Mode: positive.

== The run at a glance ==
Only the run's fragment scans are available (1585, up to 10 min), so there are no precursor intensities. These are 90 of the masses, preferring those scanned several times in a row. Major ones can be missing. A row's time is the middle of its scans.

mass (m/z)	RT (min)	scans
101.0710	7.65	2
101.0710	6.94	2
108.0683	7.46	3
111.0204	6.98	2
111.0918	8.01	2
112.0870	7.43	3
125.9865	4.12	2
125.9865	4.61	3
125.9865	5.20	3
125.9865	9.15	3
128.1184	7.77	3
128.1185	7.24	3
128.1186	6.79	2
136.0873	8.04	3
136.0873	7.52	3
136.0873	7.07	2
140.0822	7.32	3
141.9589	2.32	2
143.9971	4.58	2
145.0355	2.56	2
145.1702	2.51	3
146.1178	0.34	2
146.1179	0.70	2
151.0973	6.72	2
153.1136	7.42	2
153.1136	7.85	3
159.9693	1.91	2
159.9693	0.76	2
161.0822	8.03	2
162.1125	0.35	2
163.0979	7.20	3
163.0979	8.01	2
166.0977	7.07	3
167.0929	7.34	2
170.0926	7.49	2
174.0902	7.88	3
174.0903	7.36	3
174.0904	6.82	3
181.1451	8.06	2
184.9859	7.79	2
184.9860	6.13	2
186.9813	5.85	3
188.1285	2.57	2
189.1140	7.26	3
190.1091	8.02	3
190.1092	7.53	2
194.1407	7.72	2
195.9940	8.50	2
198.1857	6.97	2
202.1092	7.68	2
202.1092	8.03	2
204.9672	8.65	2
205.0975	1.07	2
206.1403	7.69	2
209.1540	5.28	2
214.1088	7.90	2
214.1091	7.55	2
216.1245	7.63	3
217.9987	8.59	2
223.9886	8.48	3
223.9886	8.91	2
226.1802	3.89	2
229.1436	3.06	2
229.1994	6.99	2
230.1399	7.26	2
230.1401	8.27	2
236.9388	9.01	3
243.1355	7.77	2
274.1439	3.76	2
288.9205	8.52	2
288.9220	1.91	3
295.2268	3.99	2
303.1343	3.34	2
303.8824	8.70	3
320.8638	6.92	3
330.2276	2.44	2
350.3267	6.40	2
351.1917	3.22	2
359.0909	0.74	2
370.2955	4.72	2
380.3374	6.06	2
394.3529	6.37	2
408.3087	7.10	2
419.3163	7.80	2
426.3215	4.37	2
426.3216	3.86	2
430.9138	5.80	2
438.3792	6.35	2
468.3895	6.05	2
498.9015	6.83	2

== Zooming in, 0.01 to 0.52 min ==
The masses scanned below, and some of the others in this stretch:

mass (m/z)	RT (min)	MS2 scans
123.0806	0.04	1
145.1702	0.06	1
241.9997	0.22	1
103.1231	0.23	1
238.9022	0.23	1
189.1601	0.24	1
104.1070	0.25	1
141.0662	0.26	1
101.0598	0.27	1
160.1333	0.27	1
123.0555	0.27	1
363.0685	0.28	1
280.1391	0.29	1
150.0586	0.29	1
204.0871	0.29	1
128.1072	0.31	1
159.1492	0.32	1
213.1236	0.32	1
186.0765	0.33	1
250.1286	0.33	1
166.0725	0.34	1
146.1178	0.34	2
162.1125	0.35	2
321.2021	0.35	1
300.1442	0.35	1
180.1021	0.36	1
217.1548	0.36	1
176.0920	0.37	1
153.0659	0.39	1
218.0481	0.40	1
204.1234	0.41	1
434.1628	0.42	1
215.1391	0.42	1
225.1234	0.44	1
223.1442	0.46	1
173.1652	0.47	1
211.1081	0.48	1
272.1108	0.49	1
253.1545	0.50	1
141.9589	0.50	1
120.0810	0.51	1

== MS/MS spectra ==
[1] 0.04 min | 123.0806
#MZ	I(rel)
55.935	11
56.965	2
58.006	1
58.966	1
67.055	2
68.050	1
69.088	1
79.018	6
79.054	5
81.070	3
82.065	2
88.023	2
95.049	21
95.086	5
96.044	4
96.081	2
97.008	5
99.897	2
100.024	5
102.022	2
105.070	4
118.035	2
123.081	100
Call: C8H11O+; most likely C8H10O as [M+H]+. No structure assigned. Confidence 0.93.
Possible structures for C8H10O [M+H]+ (probability):
4-Ethylphenol, CCc1ccc(O)cc1 (0.12)
2-Ethylphenol, CCc1ccccc1O (0.07)
3-Ethylphenol, CCc1cccc(O)c1 (0.06)
2-Phenylethanol, OCCc1ccccc1 (0.03)
1-Phenylethanol, CC(O)c1ccccc1 (0.03)
not listed (0.69)
Assigned peaks:
m/z 67.055 C5H7+ loss of C3H4O
m/z 79.018 C5H3O+ loss of C3H8
m/z 79.054 C6H7+ loss of C2H4O
m/z 81.070 C6H9+ loss of C2H2O
m/z 95.049 C6H7O+ loss of C2H4
m/z 95.086 C7H11+ loss of CO
m/z 105.070 C8H9+ loss of H2O
m/z 123.081 C8H11O+ (precursor)

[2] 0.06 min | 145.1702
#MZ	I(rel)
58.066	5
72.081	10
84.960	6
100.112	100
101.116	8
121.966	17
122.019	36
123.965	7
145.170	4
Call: C8H21N2+; most likely C8H20N2 as [M+H]+. No structure assigned. Confidence 0.92. Class: Organonitrogen compounds.
Possible structures for C8H20N2 [M+H]+ (probability):
N,N'-diethylbutane-1,4-diamine, CCNCCCCNCC (0.17)
not listed (0.83)
Assigned peaks:
m/z 58.066 C3H8N+ loss of C5H13N
m/z 72.081 C4H10N+ loss of C4H11N
m/z 100.112 C6H14N+ loss of C2H7N
m/z 145.170 C8H21N2+ (precursor)

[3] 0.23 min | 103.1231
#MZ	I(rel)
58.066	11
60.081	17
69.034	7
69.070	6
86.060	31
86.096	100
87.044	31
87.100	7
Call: Tentatively Cadaverine, NCCCCCN (C5H14N2, [M+H]+). Confidence 0.67. Class: Organonitrogen compounds.
Possible structures for C5H14N2 [M+H]+ (probability):
Cadaverine, NCCCCCN (0.67)
not listed (0.33)
Assigned peaks:
m/z 58.066 C3H8N+ loss of C2H7N
m/z 60.081 C3H10N+ loss of C2H5N
m/z 86.096 C5H12N+ loss of NH3

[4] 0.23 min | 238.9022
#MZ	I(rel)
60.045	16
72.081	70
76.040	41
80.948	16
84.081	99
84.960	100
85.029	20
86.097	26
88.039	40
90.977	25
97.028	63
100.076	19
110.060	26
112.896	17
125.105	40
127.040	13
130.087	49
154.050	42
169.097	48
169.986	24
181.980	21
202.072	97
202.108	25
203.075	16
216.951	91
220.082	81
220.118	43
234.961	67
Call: No formula scored well. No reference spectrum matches.

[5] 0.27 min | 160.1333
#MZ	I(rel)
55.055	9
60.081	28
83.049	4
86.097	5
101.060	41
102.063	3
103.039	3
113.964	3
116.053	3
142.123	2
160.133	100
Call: Ion formula C8H18NO2+; adduct and structure open. Confidence 1.00.
Assigned peaks:
m/z 55.055 C4H7+
m/z 60.081 C3H10N+
m/z 83.049 C5H7O+
m/z 86.097 C5H12N+ loss of C3H6O2
m/z 101.060 C5H9O2+ loss of C3H9N
m/z 142.123 C8H16NO+ loss of H2O
m/z 160.133 C8H18NO2+ (precursor)

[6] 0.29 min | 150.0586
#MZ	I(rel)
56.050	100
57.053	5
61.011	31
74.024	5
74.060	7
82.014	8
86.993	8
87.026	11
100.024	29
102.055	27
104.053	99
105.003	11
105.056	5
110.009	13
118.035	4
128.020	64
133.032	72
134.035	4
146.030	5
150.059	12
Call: Formula C5H11NO2S, ion [M+H]+. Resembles Methionine (CSCCC(N)C(=O)O) but not peak for peak; possibly an isomer. Class: Organic acids and derivatives / Carboxylic acids and derivatives.
Assigned peaks:
m/z 56.050 C3H6N+ loss of C2H6O2S
m/z 61.011 C2H5S+ loss of C3H7NO2
m/z 74.024 C2H4NO2+ loss of C3H8S
m/z 74.060 C3H8NO+ loss of C2H4OS
m/z 87.026 C4H7S+ loss of CH5NO2
m/z 102.055 C4H8NO2+ loss of CH4S
m/z 104.053 C4H10NS+ loss of CH2O2
m/z 133.032 C5H9O2S+ loss of NH3
m/z 150.059 C5H12NO2S+ (precursor)

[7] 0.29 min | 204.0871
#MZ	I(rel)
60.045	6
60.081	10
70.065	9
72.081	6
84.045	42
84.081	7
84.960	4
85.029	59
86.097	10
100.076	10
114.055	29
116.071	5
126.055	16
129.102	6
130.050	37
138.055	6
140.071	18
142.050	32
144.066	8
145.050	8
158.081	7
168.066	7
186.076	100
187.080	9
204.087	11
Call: Ion formula C8H14NO5+; adduct and structure open. Confidence 1.00. Class: Carboxylic acids and derivatives.
Assigned peaks:
m/z 60.045 C2H6NO+
m/z 60.081 C3H10N+
m/z 70.065 C4H8N+
m/z 72.081 C4H10N+
m/z 84.045 C4H6NO+
m/z 84.081 C5H10N+
m/z 85.029 C4H5O2+
m/z 86.097 C5H12N+
m/z 100.076 C5H10NO+
m/z 114.055 C5H8NO2+ loss of C3H6O3
m/z 116.071 C5H10NO2+ loss of C3H4O3
m/z 126.055 C6H8NO2+ loss of C2H6O3
m/z 130.050 C5H8NO3+ loss of C3H6O2
m/z 138.055 C7H8NO2+
m/z 140.071 C7H10NO2+ loss of CH2O2 + H2O
m/z 142.050 C6H8NO3+ loss of C2H6O2
m/z 144.066 C6H10NO3+ loss of C2H4O2
m/z 145.050 C6H9O4+ loss of C2H5NO
m/z 158.081 C7H12NO3+ loss of CH2O2
m/z 168.066 C8H10NO3+ loss of 2 H2O
m/z 186.076 C8H12NO4+ loss of H2O
m/z 204.087 C8H14NO5+ (precursor)

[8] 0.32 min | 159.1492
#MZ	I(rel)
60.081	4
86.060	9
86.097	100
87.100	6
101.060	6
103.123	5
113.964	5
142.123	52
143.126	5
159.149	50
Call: Neutral formula C8H18N2O ([M+H]+); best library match C3:0 Cadaverine, SMILES CCC(=O)NCCCCCN.
Assigned peaks:
m/z 60.081 C3H10N+ loss of C5H9NO
m/z 86.060 C4H8NO+ loss of C4H11N
m/z 86.097 C5H12N+ loss of C3H7NO
m/z 103.123 C5H15N2+ loss of C3H4O
m/z 142.123 C8H16NO+ loss of NH3
m/z 159.149 C8H19N2O+ (precursor)

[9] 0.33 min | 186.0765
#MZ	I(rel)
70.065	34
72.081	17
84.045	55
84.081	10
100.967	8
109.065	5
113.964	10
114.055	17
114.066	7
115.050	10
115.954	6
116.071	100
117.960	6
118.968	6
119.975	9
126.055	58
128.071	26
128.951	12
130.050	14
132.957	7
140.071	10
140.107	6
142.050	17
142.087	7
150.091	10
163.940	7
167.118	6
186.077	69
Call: Ion formula C8H12NO4+; adduct and structure open. Confidence 0.91. Class: Carboxylic acids and derivatives.
Possible structures for C8H11NO4 [M+H]+ (probability):
1-(2-oxopropanoyl)pyrrolidine-2-carboxylic acid, CC(=O)C(=O)N1CCCC1C(=O)O (0.10)
not listed (0.90)
Assigned peaks:
m/z 70.065 C4H8N+
m/z 72.081 C4H10N+
m/z 84.045 C4H6NO+
m/z 84.081 C5H10N+
m/z 109.065 C7H9O+ loss of CH3NO3
m/z 114.055 C5H8NO2+ loss of C3H4O2
m/z 116.071 C5H10NO2+ loss of C3H2O2
m/z 126.055 C6H8NO2+ loss of C2H4O2
m/z 128.071 C6H10NO2+ loss of C2H2O2
m/z 130.050 C5H8NO3+ loss of C3H4O
m/z 140.071 C7H10NO2+ loss of CH2O2
m/z 142.050 C6H8NO3+ loss of C2H4O
m/z 142.087 C7H12NO2+ loss of CO2
m/z 186.077 C8H12NO4+ (precursor)

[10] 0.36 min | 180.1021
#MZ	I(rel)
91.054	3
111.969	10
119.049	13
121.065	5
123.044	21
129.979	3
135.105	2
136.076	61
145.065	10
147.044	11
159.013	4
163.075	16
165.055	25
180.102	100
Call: Ion formula C10H14NO2+; adduct and structure open. Confidence 1.00.
Possible structures for C10H14NO2 [M]+ (probability):
carboxybutylpyridinium, O=C(O)CCCC[n+]1ccccc1 (0.18)
not listed (0.82)
Assigned peaks:
m/z 91.054 C7H7+ loss of C3H7NO2
m/z 119.049 C8H7O+ loss of C2H7NO
m/z 121.065 C8H9O+ loss of C2H5NO
m/z 123.044 C7H7O2+ loss of C3H7N
m/z 136.076 C8H10NO+ loss of C2H4O
m/z 145.065 C10H9O+ loss of H2O + NH3
m/z 163.075 C10H11O2+ loss of NH3
m/z 180.102 C10H14NO2+ (precursor)

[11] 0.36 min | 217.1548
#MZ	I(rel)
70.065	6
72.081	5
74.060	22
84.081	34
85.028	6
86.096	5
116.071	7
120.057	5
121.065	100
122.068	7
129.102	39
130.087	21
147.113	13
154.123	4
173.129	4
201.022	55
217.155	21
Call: Tentatively Lys-C4:0, CCCC(=O)NC(CCCCN)C(=O)O (C10H20N2O3, [M+H]+). Confidence 0.55. Class: Carboxylic acids and derivatives.
Possible structures for C10H20N2O3 [M+H]+ (probability):
Lys-C4:0, CCCC(=O)NC(CCCCN)C(=O)O (0.55)
Ornithine-C5:0, CCCCC(=O)NC(CCCN)C(=O)O (0.04)
not listed (0.41)
Assigned peaks:
m/z 70.065 C4H8N+
m/z 72.081 C4H10N+
m/z 74.060 C3H8NO+
m/z 84.081 C5H10N+
m/z 85.028 C4H5O2+
m/z 86.096 C5H12N+
m/z 116.071 C5H10NO2+
m/z 121.065 C8H9O+
m/z 129.102 C6H13N2O+ loss of C4H8O2
m/z 130.087 C6H12NO2+ loss of C4H9NO
m/z 147.113 C6H15N2O2+ loss of C4H6O
m/z 154.123 C9H16NO+ loss of CH5NO2
m/z 173.129 C8H17N2O2+ loss of C2H4O
m/z 217.155 C10H21N2O3+ (precursor)

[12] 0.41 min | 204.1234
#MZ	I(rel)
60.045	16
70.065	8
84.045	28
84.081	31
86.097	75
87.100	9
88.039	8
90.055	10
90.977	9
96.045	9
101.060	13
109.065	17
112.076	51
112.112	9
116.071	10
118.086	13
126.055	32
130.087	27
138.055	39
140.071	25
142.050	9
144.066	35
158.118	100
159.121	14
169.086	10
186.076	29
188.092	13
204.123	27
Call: Ion formula C9H18NO4+; adduct and structure open. Confidence 1.00. Class: Carboxylic acids and derivatives.
Assigned peaks:
m/z 60.045 C2H6NO+
m/z 70.065 C4H8N+
m/z 84.045 C4H6NO+
m/z 84.081 C5H10N+
m/z 86.097 C5H12N+
m/z 88.039 C3H6NO2+
m/z 90.055 C3H8NO2+
m/z 96.045 C5H6NO+
m/z 101.060 C5H9O2+
m/z 109.065 C7H9O+
m/z 112.076 C6H10NO+ loss of C3H8O3
m/z 112.112 C7H14N+ loss of C2H4O4
m/z 116.071 C5H10NO2+ loss of C4H8O2
m/z 118.086 C5H12NO2+ loss of C4H6O2
m/z 126.055 C6H8NO2+
m/z 130.087 C6H12NO2+ loss of C3H6O2
m/z 138.055 C7H8NO2+
m/z 140.071 C7H10NO2+
m/z 142.050 C6H8NO3+
m/z 144.066 C6H10NO3+ loss of C3H8O
m/z 158.118 C8H16NO2+ loss of CH2O2
m/z 169.086 C9H13O3+ loss of H2O + NH3
m/z 188.092 C8H14NO4+ loss of CH4
m/z 204.123 C9H18NO4+ (precursor)

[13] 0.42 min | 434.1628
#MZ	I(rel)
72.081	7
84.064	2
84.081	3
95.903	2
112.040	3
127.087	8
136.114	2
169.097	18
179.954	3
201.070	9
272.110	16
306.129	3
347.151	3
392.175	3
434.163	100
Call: C16H29NNaO11+; most likely C16H29NO11 as [M+Na]+. No structure assigned. Confidence 0.90. Class: Organooxygen compounds. Another ion of the same compound would help confirm this.
Assigned peaks:
m/z 72.081 C4H10N+
m/z 84.081 C5H10N+
m/z 112.040 C5H6NO2+
m/z 201.070 C16H9+
m/z 272.110 C10H19NNaO6+
m/z 434.163 C16H29NNaO11+ (precursor)

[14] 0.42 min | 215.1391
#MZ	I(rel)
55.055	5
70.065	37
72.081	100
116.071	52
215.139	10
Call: [M+H]+, C10H18N2O3, CC(C)C(N)C(=O)N1CCCC1C(=O)O, Valylproline [level 2]. Class: Organic acids and derivatives > Carboxylic acids and derivatives.
Assigned peaks:
m/z 55.055 C4H7+
m/z 70.065 C4H8N+ pyrrolinium (proline/pyrrolidine immonium)
m/z 72.081 C4H10N+ valine immonium
m/z 116.071 C5H10NO2+ loss of C5H9NO
m/z 215.139 C10H19N2O3+ (precursor)

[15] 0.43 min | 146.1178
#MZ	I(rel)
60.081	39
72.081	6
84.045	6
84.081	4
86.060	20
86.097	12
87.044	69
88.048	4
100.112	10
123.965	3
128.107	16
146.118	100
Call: Ion formula C7H16NO2+; adduct and structure open. Confidence 1.00.
Assigned peaks:
m/z 60.081 C3H10N+ loss of C4H6O2
m/z 72.081 C4H10N+ loss of C3H6O2
m/z 84.045 C4H6NO+
m/z 84.081 C5H10N+ loss of C2H6O2
m/z 86.060 C4H8NO+ loss of C3H8O
m/z 86.097 C5H12N+ loss of C2H4O2
m/z 87.044 C4H7O2+ loss of C3H9N
m/z 100.112 C6H14N+ loss of CH2O2
m/z 128.107 C7H14NO+ loss of H2O
m/z 146.118 C7H16NO2+ (precursor)

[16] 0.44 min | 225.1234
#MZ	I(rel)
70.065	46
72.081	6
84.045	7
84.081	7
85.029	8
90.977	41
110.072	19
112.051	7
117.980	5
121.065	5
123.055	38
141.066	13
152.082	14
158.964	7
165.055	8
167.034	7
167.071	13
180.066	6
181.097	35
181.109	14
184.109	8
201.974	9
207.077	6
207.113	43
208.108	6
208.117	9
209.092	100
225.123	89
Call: Ion formula C11H17N2O3+; adduct and structure open. Confidence 0.99.
Assigned peaks:
m/z 70.065 C4H8N+
m/z 72.081 C4H10N+
m/z 84.045 C4H6NO+
m/z 84.081 C5H10N+
m/z 85.029 C4H5O2+
m/z 121.065 C8H9O+
m/z 123.055 C6H7N2O+
m/z 141.066 C6H9N2O2+ loss of C5H8O
m/z 165.055 C9H9O3+ loss of C2H8N2
m/z 167.071 C9H11O3+ loss of C2H6N2
m/z 180.066 C9H10NO3+ loss of C2H7N
m/z 181.097 C9H13N2O2+ loss of C2H4O
m/z 181.109 C10H15NO2+•
m/z 207.113 C11H15N2O2+ loss of H2O
m/z 209.092 C10H13N2O3+ loss of CH4
m/z 225.123 C11H17N2O3+ (precursor)

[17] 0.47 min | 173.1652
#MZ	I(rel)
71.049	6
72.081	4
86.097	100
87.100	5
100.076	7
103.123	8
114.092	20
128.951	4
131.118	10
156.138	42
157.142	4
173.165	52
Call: C9H21N2O+; most likely C9H20N2O as [M+H]+. No structure assigned. Confidence 0.99. Class: Carboximidic acids and derivatives.
Possible structures for C9H20N2O [M+H]+ (probability):
N-(5-aminopentyl)butanamide, CCCC(=O)NCCCCCN (in silico) (0.10)
N-(5-aminopentyl)-2-methylpropanamide, CC(C)C(=O)NCCCCCN (0.09)
not listed (0.81)
Assigned peaks:
m/z 71.049 C4H7O+
m/z 72.081 C4H10N+
m/z 86.097 C5H12N+ loss of C4H9NO
m/z 100.076 C5H10NO+ loss of C4H11N
m/z 103.123 C5H15N2+ loss of C4H6O
m/z 114.092 C6H12NO+ loss of C3H9N
m/z 131.118 C6H15N2O+ loss of C3H6
m/z 156.138 C9H18NO+ loss of NH3
m/z 173.165 C9H21N2O+ (precursor)

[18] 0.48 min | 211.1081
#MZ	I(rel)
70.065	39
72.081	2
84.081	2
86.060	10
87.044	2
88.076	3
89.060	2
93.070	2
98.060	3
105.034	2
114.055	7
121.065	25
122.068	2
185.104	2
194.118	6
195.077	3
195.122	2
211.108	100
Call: C10H15N2O3+; most likely C10H14N2O3 as [M+H]+. No structure assigned. Confidence 0.95. Class: Carboxylic acids and derivatives.
Possible structures for C10H14N2O3 [M+H]+ (probability):
Cyclic-Pro-hyp, O=C1C2CC(O)CN2C(=O)C2CCCN12 (0.45)
C=CCC1C(=O)N2CCCC2C(=O)N1O (0.06)
O=C1C2C(O)CCN2C(=O)C2CCCN12 (in silico) (0.04)
not listed (0.45)
Assigned peaks:
m/z 70.065 C4H8N+
m/z 72.081 C4H10N+
m/z 84.081 C5H10N+
m/z 86.060 C4H8NO+
m/z 87.044 C4H7O2+
m/z 88.076 C4H10NO+
m/z 89.060 C4H9O2+
m/z 93.070 C7H9+
m/z 98.060 C5H8NO+
m/z 105.034 C7H5O+
m/z 114.055 C5H8NO2+ loss of C5H7NO
m/z 121.065 C8H9O+ loss of C2H6N2O2
m/z 195.077 C9H11N2O3+ loss of CH4
m/z 211.108 C10H15N2O3+ (precursor)

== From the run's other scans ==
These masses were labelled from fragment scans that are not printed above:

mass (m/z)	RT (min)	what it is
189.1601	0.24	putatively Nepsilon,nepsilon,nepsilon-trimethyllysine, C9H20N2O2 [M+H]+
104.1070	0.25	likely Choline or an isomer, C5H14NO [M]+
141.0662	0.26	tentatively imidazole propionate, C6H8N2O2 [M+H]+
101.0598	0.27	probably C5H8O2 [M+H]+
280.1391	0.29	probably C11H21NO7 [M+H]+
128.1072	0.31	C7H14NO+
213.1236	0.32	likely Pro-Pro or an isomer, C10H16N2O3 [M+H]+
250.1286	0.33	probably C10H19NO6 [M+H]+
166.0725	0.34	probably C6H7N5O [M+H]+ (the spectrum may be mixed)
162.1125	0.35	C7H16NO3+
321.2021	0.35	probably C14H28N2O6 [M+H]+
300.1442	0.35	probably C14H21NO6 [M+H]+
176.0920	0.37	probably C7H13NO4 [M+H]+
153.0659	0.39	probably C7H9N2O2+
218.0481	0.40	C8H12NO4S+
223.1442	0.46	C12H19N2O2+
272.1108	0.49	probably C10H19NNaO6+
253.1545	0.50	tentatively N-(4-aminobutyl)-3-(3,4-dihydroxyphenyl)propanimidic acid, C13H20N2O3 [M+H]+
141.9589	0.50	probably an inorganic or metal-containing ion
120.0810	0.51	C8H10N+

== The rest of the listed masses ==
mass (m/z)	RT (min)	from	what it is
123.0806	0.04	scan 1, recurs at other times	probably C8H10O [M+H]+ (perhaps background, or a peak's tail)
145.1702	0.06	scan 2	probably C8H20N2 [M+H]+
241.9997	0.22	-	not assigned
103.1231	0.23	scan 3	tentatively Cadaverine, C5H14N2 [M+H]+
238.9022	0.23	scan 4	not assigned
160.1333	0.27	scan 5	C8H18NO2+
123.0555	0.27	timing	probably [M+H-H2O]+ of the molecule that gives 141.0662 (tentatively imidazole propionate)
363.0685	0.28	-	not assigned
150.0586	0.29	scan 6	tentatively Methionine or an isomer, C5H11NO2S [M+H]+
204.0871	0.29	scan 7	C8H14NO5+
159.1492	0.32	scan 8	putatively C3:0 Cadaverine, C8H18N2O [M+H]+
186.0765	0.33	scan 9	C8H12NO4+
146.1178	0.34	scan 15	C7H16NO2+
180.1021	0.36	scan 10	C10H14NO2+
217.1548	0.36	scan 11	tentatively Lys-C4:0, C10H20N2O3 [M+H]+
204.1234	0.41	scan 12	C9H18NO4+
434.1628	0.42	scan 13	probably C16H29NO11 [M+Na]+
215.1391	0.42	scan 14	putatively Valylproline, C10H18N2O3 [M+H]+
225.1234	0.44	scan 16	C11H17N2O3+
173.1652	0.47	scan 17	probably C9H20N2O [M+H]+
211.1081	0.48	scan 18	probably C10H14N2O3 [M+H]+

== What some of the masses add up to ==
- At 0.26 min, 2 masses probably come from one molecule, tentatively imidazole propionate (C6H8N2O2): 141.0662 [M+H]+ and 123.0555 [M+H-H2O]+.